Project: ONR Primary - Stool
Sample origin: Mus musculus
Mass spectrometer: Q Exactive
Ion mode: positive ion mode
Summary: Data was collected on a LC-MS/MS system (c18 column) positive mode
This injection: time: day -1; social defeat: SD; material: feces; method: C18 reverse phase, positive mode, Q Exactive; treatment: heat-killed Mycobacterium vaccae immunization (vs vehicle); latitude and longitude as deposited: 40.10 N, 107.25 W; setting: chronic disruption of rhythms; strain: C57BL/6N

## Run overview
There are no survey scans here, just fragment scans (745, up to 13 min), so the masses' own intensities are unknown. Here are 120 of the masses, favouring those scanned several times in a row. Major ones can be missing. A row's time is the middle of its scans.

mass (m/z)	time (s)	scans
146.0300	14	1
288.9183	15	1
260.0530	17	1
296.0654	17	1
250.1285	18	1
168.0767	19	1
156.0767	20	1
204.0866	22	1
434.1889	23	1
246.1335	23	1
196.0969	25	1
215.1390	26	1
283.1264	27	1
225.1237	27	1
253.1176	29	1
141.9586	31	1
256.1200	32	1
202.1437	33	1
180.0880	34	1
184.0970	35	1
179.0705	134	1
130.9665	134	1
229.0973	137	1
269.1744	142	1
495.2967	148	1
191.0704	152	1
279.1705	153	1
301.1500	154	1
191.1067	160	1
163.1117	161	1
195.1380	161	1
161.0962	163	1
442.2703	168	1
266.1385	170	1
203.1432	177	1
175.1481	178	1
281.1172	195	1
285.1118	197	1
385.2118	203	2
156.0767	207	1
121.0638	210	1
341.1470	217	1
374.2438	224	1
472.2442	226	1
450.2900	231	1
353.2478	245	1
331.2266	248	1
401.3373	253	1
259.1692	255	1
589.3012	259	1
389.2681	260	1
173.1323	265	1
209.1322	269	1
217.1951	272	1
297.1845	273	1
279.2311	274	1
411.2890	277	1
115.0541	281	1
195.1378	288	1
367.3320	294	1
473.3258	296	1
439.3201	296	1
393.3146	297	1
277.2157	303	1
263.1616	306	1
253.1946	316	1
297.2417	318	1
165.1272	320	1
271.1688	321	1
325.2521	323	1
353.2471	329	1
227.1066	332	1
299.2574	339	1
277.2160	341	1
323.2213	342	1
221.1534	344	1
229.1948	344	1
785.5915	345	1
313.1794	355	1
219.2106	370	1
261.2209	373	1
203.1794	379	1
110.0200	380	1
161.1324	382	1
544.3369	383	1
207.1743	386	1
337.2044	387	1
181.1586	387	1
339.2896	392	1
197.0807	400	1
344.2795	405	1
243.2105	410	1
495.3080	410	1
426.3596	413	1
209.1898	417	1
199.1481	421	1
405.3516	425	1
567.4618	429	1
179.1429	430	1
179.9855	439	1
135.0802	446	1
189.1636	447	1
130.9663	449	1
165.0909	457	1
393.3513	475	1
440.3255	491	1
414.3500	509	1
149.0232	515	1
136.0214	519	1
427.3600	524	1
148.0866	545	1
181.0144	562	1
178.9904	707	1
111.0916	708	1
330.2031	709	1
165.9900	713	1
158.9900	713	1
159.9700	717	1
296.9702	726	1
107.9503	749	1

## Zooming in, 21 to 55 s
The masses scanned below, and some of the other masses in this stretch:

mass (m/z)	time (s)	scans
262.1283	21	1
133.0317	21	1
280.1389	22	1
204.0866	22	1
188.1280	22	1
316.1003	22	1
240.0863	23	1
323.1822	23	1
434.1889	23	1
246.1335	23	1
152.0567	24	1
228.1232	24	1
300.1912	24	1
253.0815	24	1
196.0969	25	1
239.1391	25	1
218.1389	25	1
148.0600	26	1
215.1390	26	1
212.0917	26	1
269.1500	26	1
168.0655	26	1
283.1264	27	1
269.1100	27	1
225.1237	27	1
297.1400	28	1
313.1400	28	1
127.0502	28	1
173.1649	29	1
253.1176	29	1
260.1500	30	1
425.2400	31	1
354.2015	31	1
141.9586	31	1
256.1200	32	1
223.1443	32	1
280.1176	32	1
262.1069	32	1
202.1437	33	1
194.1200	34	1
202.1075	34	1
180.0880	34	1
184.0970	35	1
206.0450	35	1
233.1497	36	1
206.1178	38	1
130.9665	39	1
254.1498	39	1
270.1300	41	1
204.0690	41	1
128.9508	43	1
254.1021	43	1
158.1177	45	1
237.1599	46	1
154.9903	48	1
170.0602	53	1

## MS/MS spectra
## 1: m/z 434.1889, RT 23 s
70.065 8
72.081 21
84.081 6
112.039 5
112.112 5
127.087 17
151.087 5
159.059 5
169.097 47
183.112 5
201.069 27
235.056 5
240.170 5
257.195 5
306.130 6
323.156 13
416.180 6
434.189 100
C17H32N5O4S2+; most likely C17H31N5O4S2 as [M+H]+. No structure assigned. Confidence 0.87.
Peak formulas, by exact mass: m/z 434.189 precursor; m/z 416.180 C17H30N5O3S2+; m/z 323.156 C12H27N4O2S2+; m/z 306.130 C12H24N3O2S2+; m/z 240.170 C12H22N3O2+; m/z 183.112 C9H15N2O2+; m/z 169.097 C8H13N2O2+; m/z 159.059 C6H11N2OS+; m/z 151.087 C8H11N2O+; m/z 127.087 C6H11N2O+; m/z 112.112 C7H14N+; m/z 112.039 C5H6NO2+; m/z 84.081 C5H10N+; m/z 72.081 C4H10N+; m/z 70.065 C4H8N+

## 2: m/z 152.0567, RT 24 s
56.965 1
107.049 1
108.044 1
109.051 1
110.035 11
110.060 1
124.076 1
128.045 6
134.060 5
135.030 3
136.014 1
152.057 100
The ion is C5H6N5O+. Confidence 1.00.
Peak formulas, by exact mass: m/z 152.057 precursor; m/z 135.030 C5H3N4O+; m/z 110.035 C4H4N3O+; m/z 109.051 C4H5N4+

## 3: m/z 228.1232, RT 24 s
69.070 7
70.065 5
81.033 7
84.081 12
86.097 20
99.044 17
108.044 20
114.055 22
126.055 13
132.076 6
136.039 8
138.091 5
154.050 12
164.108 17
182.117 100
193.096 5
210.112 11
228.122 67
The ion is C11H18NO4+. Confidence 1.00.
Peak formulas, by exact mass: m/z 228.122 precursor; m/z 210.112 C11H16NO3+; m/z 182.117 C10H16NO2+; m/z 164.108 C10H14NO+; m/z 154.050 C7H8NO3+; m/z 138.091 C8H12NO+; m/z 126.055 C6H8NO2+; m/z 114.055 C5H8NO2+; m/z 108.044 C6H6NO+; m/z 99.044 C5H7O2+; m/z 86.097 C5H12N+; m/z 84.081 C5H10N+; m/z 81.033 C5H5O+; m/z 70.065 C4H8N+; m/z 69.070 C5H9+

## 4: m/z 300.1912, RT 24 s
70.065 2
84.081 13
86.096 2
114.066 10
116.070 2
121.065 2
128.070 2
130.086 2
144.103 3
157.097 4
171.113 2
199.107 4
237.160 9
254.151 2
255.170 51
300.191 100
Tentative composition C14H26N3O4+. A better scan would help confirm this. Confidence 0.71.
Peak formulas, by exact mass: m/z 300.191 precursor; m/z 255.170 C13H23N2O3+; m/z 237.160 C13H21N2O2+; m/z 199.107 C9H15N2O3+; m/z 157.097 C7H13N2O2+; m/z 144.103 C7H14NO2+; m/z 114.066 C4H8N3O+; m/z 84.081 C5H10N+

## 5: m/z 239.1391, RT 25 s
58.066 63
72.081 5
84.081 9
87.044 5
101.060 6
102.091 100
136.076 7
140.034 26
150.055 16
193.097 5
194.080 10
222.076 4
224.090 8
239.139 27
C12H19N2O3+; most likely C12H18N2O3 as [M+H]+. No structure assigned. A better scan would help confirm this. Confidence 0.84.
Peak formulas, by exact mass: m/z 239.139 precursor; m/z 193.097 C10H13N2O2+; m/z 150.055 C8H8NO2+; m/z 140.034 C6H6NO3+; m/z 136.076 C8H10NO+; m/z 102.091 C5H12NO+; m/z 101.060 C5H9O2+; m/z 87.044 C4H7O2+; m/z 84.081 C5H10N+; m/z 72.081 C4H10N+; m/z 58.066 C3H8N+

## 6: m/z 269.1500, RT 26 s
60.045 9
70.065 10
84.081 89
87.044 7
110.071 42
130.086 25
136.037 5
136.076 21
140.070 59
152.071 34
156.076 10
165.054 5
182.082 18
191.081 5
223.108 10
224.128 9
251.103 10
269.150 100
Tentative composition C13H21N2O4+. Another ion of the same compound would help confirm this. Confidence 0.74.
Peak formulas, by exact mass: m/z 269.150 precursor; m/z 224.128 C12H18NO3+; m/z 223.108 C11H15N2O3+; m/z 191.081 C10H11N2O2+; m/z 182.082 C9H12NO3+; m/z 165.054 C9H9O3+; m/z 152.071 C8H10NO2+; m/z 140.070 C7H10NO2+; m/z 136.076 C8H10NO+; m/z 130.086 C6H12NO2+; m/z 87.044 C4H7O2+; m/z 84.081 C5H10N+; m/z 70.065 C4H8N+; m/z 60.045 C2H6NO+

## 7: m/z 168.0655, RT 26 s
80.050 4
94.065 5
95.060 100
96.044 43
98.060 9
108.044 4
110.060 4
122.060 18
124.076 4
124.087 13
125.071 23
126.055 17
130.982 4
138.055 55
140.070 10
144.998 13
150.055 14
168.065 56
Tentative composition C8H10NO3+. Confidence 0.70.
Peak formulas, by exact mass: m/z 168.065 precursor; m/z 150.055 C8H8NO2+; m/z 140.070 C7H10NO2+; m/z 138.055 C7H8NO2+; m/z 126.055 C6H8NO2+; m/z 122.060 C7H8NO+; m/z 110.060 C6H8NO+; m/z 108.044 C6H6NO+; m/z 98.060 C5H8NO+; m/z 96.044 C5H6NO+; m/z 94.065 C6H8N+

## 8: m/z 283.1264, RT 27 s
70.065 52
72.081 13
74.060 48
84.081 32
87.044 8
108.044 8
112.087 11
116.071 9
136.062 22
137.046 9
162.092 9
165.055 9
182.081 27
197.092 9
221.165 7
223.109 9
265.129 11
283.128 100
The ion is C11H20N2NaO5+. Another ion of the same compound would help confirm this. Confidence 0.95.
Peak formulas, by exact mass: m/z 283.128 precursor; m/z 223.109 C11H15N2O3+; m/z 197.092 C9H13N2O3+; m/z 182.081 C9H12NO3+; m/z 165.055 C9H9O3+; m/z 162.092 C10H12NO+; m/z 116.071 C5H10NO2+; m/z 108.044 C6H6NO+; m/z 87.044 C4H7O2+; m/z 84.081 C5H10N+; m/z 74.060 C3H8NO+; m/z 72.081 C4H10N+; m/z 70.065 C4H8N+

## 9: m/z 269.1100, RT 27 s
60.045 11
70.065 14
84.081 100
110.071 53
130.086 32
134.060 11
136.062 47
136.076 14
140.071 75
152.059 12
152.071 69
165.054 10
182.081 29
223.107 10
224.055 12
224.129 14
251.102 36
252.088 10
Small ions: 140.071 C7H10NO2+, 136.062 C5H6N5+, 130.086 C6H12NO2+, 84.081 C5H10N+, 70.065 C4H8N+, 60.045 C2H6NO+. Often a marker: 136.062 (protonated adenine), 84.081 (lysine or pipecolate immonium); isomers are possible. Formula candidates: C10H18N2NaO5+ 0.16. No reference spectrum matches.

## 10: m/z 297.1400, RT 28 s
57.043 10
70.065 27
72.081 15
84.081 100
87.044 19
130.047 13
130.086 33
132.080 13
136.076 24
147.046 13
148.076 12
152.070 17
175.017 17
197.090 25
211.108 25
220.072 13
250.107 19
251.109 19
Small ions: 87.044 C4H7O2+, 84.081 C5H10N+, 72.081 C4H10N+, 70.065 C4H8N+. Often a marker: 84.081 (lysine or pipecolate immonium), 70.065 (proline immonium); isomers are possible. No confident formula. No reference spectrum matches.

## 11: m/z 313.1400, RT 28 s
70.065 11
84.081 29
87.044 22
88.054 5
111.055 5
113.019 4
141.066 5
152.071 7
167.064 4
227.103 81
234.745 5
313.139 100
Tentative composition C14H21N2O6+. Confidence 0.64.
Peak formulas, by exact mass: m/z 313.139 precursor; m/z 227.103 C10H15N2O4+; m/z 152.071 C8H10NO2+; m/z 141.066 C6H9N2O2+; m/z 111.055 C5H7N2O+; m/z 87.044 C4H7O2+; m/z 84.081 C5H10N+; m/z 70.065 C4H8N+

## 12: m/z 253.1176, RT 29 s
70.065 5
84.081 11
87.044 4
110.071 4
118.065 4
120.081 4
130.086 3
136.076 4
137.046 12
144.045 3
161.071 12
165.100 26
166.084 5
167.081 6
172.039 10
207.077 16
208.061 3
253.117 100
Precursor loses C2H7N to 208.061, C2H6O to 207.077. Small ions: 136.076 C8H10NO+, 130.086 C6H12NO2+, 120.081 C8H10N+, 118.065 C8H8N+, 110.071 C5H8N3+, 87.044 C4H7O2+, 84.081 C5H10N+, 70.065 C4H8N+. Often a marker: 120.081 (phenylalanine immonium), 110.071 (histidine immonium), 84.081 (lysine or pipecolate immonium); isomers are possible. No confident formula. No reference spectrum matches.

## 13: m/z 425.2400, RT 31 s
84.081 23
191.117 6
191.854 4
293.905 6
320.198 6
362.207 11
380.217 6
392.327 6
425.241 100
Tentative composition C20H33N4O6+. Confidence 0.80. Class: Carboxylic acids and derivatives.
Peak formulas, by exact mass: m/z 425.241 precursor; m/z 380.217 C19H30N3O5+; m/z 362.207 C19H28N3O4+; m/z 84.081 C5H10N+

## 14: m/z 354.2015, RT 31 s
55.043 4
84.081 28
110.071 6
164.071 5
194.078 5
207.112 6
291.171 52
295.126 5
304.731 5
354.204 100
Small ions: 110.071 C5H8N3+, 84.081 C5H10N+. Often a marker: 84.081 (lysine or pipecolate immonium); isomers are possible. Formula candidates: C17H28N3O5+ 0.48. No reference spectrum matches.

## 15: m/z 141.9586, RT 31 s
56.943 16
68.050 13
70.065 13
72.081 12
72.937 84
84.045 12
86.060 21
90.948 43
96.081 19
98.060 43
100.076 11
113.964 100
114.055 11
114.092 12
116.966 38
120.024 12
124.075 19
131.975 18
Probably not a sample metabolite as such: iron adduct ion, FeC3H4NO2+. Confidence 0.90.

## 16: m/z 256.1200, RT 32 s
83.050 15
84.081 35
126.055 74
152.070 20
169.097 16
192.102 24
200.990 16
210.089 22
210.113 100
Small ions: 84.081 C5H10N+, 83.050 C5H7O+. Often a marker: 84.081 (lysine or pipecolate immonium); isomers are possible. No confident formula. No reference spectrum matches.

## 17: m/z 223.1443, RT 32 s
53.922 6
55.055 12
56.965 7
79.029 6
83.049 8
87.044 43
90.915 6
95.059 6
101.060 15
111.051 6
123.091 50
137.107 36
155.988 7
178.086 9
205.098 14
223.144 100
Tentative composition C12H19N2O2+. A better scan would help confirm this. Confidence 0.81.
Peak formulas, by exact mass: m/z 223.144 precursor; m/z 178.086 C10H12NO2+; m/z 137.107 C8H13N2+; m/z 123.091 C7H11N2+; m/z 101.060 C5H9O2+; m/z 87.044 C4H7O2+; m/z 83.049 C5H7O+; m/z 79.029 C4H3N2+; m/z 55.055 C4H7+

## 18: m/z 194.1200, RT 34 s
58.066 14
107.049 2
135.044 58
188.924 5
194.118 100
C11H16NO2+; most likely C11H15NO2 as [M+H]+. No structure assigned. Confidence 0.90.
Peak formulas, by exact mass: m/z 194.118 precursor; m/z 135.044 C8H7O2+; m/z 58.066 C3H8N+
Ranked candidates for C11H15NO2 [M+H]+: Butyl 4-aminobenzoate, CCCCOC(=O)c1ccc(N)cc1, p=30%; pentyl pyridine-4-carboxylate, CCCCCOC(=O)c1ccncc1, p=7%; none of these, p=63%

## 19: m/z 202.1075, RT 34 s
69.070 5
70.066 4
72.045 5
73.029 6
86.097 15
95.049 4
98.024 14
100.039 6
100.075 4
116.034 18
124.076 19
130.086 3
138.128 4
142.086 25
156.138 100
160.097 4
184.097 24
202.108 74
Likely pantothenic acid, CC(C)(CO)C(O)C(=O)NCCC(=O)O (C9H17NO5, [M+H-H2O]+). Confidence 0.82.
Peak formulas, by exact mass: m/z 202.108 precursor; m/z 184.097 C9H14NO3+; m/z 142.086 C7H12NO2+; m/z 124.076 C7H10NO+; m/z 116.034 C4H6NO3+ (piece *C(=O)NCCC(=O)O); m/z 100.039 C4H6NO2+; m/z 98.024 C4H4NO2+; m/z 95.049 C6H7O+; m/z 86.097 C5H12N+; m/z 73.029 C3H5O2+; m/z 72.045 C3H6NO+; m/z 69.070 C5H9+
Ranked candidates for C9H17NO5 [M+H-H2O]+: pantothenic acid, CC(C)(CO)C(O)C(=O)NCCC(=O)O, p=82%; none of these, p=18%

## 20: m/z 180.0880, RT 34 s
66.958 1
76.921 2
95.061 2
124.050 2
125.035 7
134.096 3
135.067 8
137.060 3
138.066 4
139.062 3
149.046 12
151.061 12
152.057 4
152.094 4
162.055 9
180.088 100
C7H10N5O+; most likely C7H9N5O as [M+H]+. No structure assigned. Confidence 0.82.
Peak formulas, by exact mass: m/z 180.088 precursor; m/z 152.094 C6H10N5+; m/z 152.057 C5H6N5O+; m/z 151.061 C6H7N4O+; m/z 149.046 C6H5N4O+; m/z 139.062 C5H7N4O+; m/z 138.066 C6H8N3O+; m/z 135.067 C6H7N4+; m/z 124.050 C5H6N3O+; m/z 95.061 C5H7N2+

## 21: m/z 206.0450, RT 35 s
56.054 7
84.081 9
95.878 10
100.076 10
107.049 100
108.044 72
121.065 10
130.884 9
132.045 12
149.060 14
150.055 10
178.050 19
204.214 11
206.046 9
Tentative composition C10H8NO4+. Confidence 0.88.
Peak formulas, by exact mass: m/z 206.046 precursor; m/z 178.050 C9H8NO3+; m/z 150.055 C8H8NO2+; m/z 132.045 C8H6NO+; m/z 108.044 C6H6NO+; m/z 107.049 C7H7O+
Ranked candidates for C10H7NO4 [M+H]+: xanthurenic acid, O=C(O)c1cc(O)c2cccc(O)c2n1, p=41%; none of these, p=59%

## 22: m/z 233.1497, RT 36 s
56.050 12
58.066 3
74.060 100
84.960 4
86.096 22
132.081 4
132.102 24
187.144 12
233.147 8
C10H21N2O4+; most likely C10H20N2O4 as [M+H]+. No structure assigned. Confidence 0.98. Class: Carboxylic acids and derivatives.
Peak formulas, by exact mass: m/z 233.147 precursor; m/z 187.144 C9H19N2O2+; m/z 132.102 C6H14NO2+; m/z 132.081 C9H10N+; m/z 86.096 C5H12N+; m/z 74.060 C3H8NO+; m/z 56.050 C3H6N+

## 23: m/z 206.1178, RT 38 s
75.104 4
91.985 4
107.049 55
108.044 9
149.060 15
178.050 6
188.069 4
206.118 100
C12H16NO2+; most likely C12H15NO2 as [M+H]+. No structure assigned. Confidence 0.72.
Peak formulas, by exact mass: m/z 206.118 precursor; m/z 149.060 C9H9O2+; m/z 108.044 C6H6NO+; m/z 107.049 C7H7O+
Ranked candidates for C12H15NO2 [M+H]+: N-cyclopropyl-3-(4-hydroxyphenyl)propanamide, O=C(CCc1ccc(O)cc1)NC1CC1, p=46%; none of these, p=54%

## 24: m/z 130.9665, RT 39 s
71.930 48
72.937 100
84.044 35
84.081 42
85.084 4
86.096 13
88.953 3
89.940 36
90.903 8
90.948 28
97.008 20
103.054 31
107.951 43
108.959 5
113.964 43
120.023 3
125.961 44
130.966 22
Probably not a sample metabolite as such: iron adduct ion, FeC2H5NO2+. Confidence 0.97.

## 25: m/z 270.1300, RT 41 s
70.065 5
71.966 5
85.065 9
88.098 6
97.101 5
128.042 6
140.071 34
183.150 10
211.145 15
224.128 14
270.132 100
Small ions: 97.101 C7H13+, 85.065 C5H9O+, 70.065 C4H8N+. Often a marker: 70.065 (proline immonium); isomers are possible. No confident formula. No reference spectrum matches.

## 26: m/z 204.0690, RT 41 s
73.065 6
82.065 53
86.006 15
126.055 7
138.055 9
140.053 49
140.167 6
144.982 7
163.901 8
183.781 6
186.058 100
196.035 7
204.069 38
Tentative composition C8H14NO3S+. A better scan would help confirm this. Confidence 0.89.
Peak formulas, by exact mass: m/z 204.069 precursor; m/z 186.058 C8H12NO2S+; m/z 140.053 C7H10NS+; m/z 138.055 C7H8NO2+; m/z 126.055 C6H8NO2+; m/z 86.006 C3H4NS+; m/z 82.065 C5H8N+; m/z 73.065 C4H9O+

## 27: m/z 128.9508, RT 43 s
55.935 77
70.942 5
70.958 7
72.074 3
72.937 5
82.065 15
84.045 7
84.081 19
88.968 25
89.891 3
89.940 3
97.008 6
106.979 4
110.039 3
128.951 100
Reads as inorganic or metal-containing ion. Confidence 0.80.

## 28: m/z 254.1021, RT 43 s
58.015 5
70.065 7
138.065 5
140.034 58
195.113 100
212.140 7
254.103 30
The ion is C12H16NO5+. A better scan would help confirm this. Some main peaks are unassigned, so the spectrum may be mixed.

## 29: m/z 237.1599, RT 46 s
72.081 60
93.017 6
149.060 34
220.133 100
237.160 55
C13H21N2O2+; most likely C13H20N2O2 as [M+H]+. No structure assigned. Confidence 0.82.
Peak formulas, by exact mass: m/z 237.160 precursor; m/z 220.133 C13H18NO2+; m/z 149.060 C9H9O2+; m/z 72.081 C4H10N+
Ranked candidates for C13H20N2O2 [M+H]+: N-(4-aminobutyl)-3-(4-hydroxyphenyl)propanimidic acid, NCCCCNC(=O)CCc1ccc(O)cc1, p=12%; NCCCCNC(=O)CCc1cccc(O)c1 (in silico), p=10%; N-(4-aminobutyl)-4-ethoxybenzamide, CCOc1ccc(C(=O)NCCCCN)cc1 (in silico), p=5%; none of these, p=73%

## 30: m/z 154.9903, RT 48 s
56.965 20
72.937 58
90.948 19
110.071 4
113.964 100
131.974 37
Reads as inorganic or metal-containing ion. Confidence 0.80.

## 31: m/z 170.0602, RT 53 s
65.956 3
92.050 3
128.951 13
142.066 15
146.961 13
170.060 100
C11H8NO+; most likely C11H7NO as [M+H]+. No structure assigned.

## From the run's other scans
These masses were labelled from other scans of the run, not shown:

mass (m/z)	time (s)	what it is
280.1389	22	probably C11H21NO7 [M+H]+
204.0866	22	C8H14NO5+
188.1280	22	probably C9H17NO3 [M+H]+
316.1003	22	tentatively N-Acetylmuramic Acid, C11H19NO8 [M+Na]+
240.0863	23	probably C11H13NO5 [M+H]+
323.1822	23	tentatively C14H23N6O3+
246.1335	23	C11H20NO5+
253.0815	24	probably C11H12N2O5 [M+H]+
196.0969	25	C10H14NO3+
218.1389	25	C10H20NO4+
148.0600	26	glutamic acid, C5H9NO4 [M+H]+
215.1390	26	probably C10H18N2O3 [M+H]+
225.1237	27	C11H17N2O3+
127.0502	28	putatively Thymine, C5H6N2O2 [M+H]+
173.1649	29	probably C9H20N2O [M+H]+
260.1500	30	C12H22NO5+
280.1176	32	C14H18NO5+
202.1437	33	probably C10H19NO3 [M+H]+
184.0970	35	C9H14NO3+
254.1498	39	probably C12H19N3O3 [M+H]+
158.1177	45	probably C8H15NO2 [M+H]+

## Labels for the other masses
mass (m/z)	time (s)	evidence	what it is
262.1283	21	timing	probably [M+H-H2O]+ of the molecule that gives 280.1389 (C11H21NO7)
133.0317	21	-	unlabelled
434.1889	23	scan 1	probably C17H31N5O4S2 [M+H]+
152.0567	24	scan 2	C5H6N5O+
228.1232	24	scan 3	C11H18NO4+
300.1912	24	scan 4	tentatively C14H26N3O4+
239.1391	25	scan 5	probably C12H18N2O3 [M+H]+
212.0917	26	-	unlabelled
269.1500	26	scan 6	tentatively C13H21N2O4+
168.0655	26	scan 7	tentatively C8H10NO3+
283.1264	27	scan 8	probably C11H20N2NaO5+
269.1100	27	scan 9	unlabelled
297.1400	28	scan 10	unlabelled
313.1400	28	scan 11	tentatively C14H21N2O6+
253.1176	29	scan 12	unlabelled
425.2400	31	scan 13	tentatively C20H33N4O6+
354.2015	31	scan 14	unlabelled
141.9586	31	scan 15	probably an iron adduct ion
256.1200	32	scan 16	unlabelled
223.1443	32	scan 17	tentatively C12H19N2O2+
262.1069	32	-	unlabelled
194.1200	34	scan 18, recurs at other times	probably C11H15NO2 [M+H]+ (perhaps background, or a peak's tail)
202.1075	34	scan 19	likely pantothenic acid, C9H17NO5 [M+H-H2O]+
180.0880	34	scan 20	probably C7H9N5O [M+H]+
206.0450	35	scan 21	tentatively C10H8NO4+
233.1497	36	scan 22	probably C10H20N2O4 [M+H]+
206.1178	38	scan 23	probably C12H15NO2 [M+H]+
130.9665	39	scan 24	probably an iron adduct ion
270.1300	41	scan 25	unlabelled
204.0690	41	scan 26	tentatively C8H14NO3S+
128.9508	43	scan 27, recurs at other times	probably an inorganic or metal-containing ion (perhaps background, or a peak's tail)
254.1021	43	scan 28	probably C12H16NO5+ (the spectrum may be mixed)
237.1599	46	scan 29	probably C13H20N2O2 [M+H]+
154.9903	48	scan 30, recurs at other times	probably an inorganic or metal-containing ion (perhaps background, or a peak's tail)
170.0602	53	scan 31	probably C11H7NO [M+H]+

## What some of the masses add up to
- At 22 s, 2 masses probably come from one molecule, C11H21NO7: 280.1389 [M+H]+ and 262.1283 [M+H-H2O]+.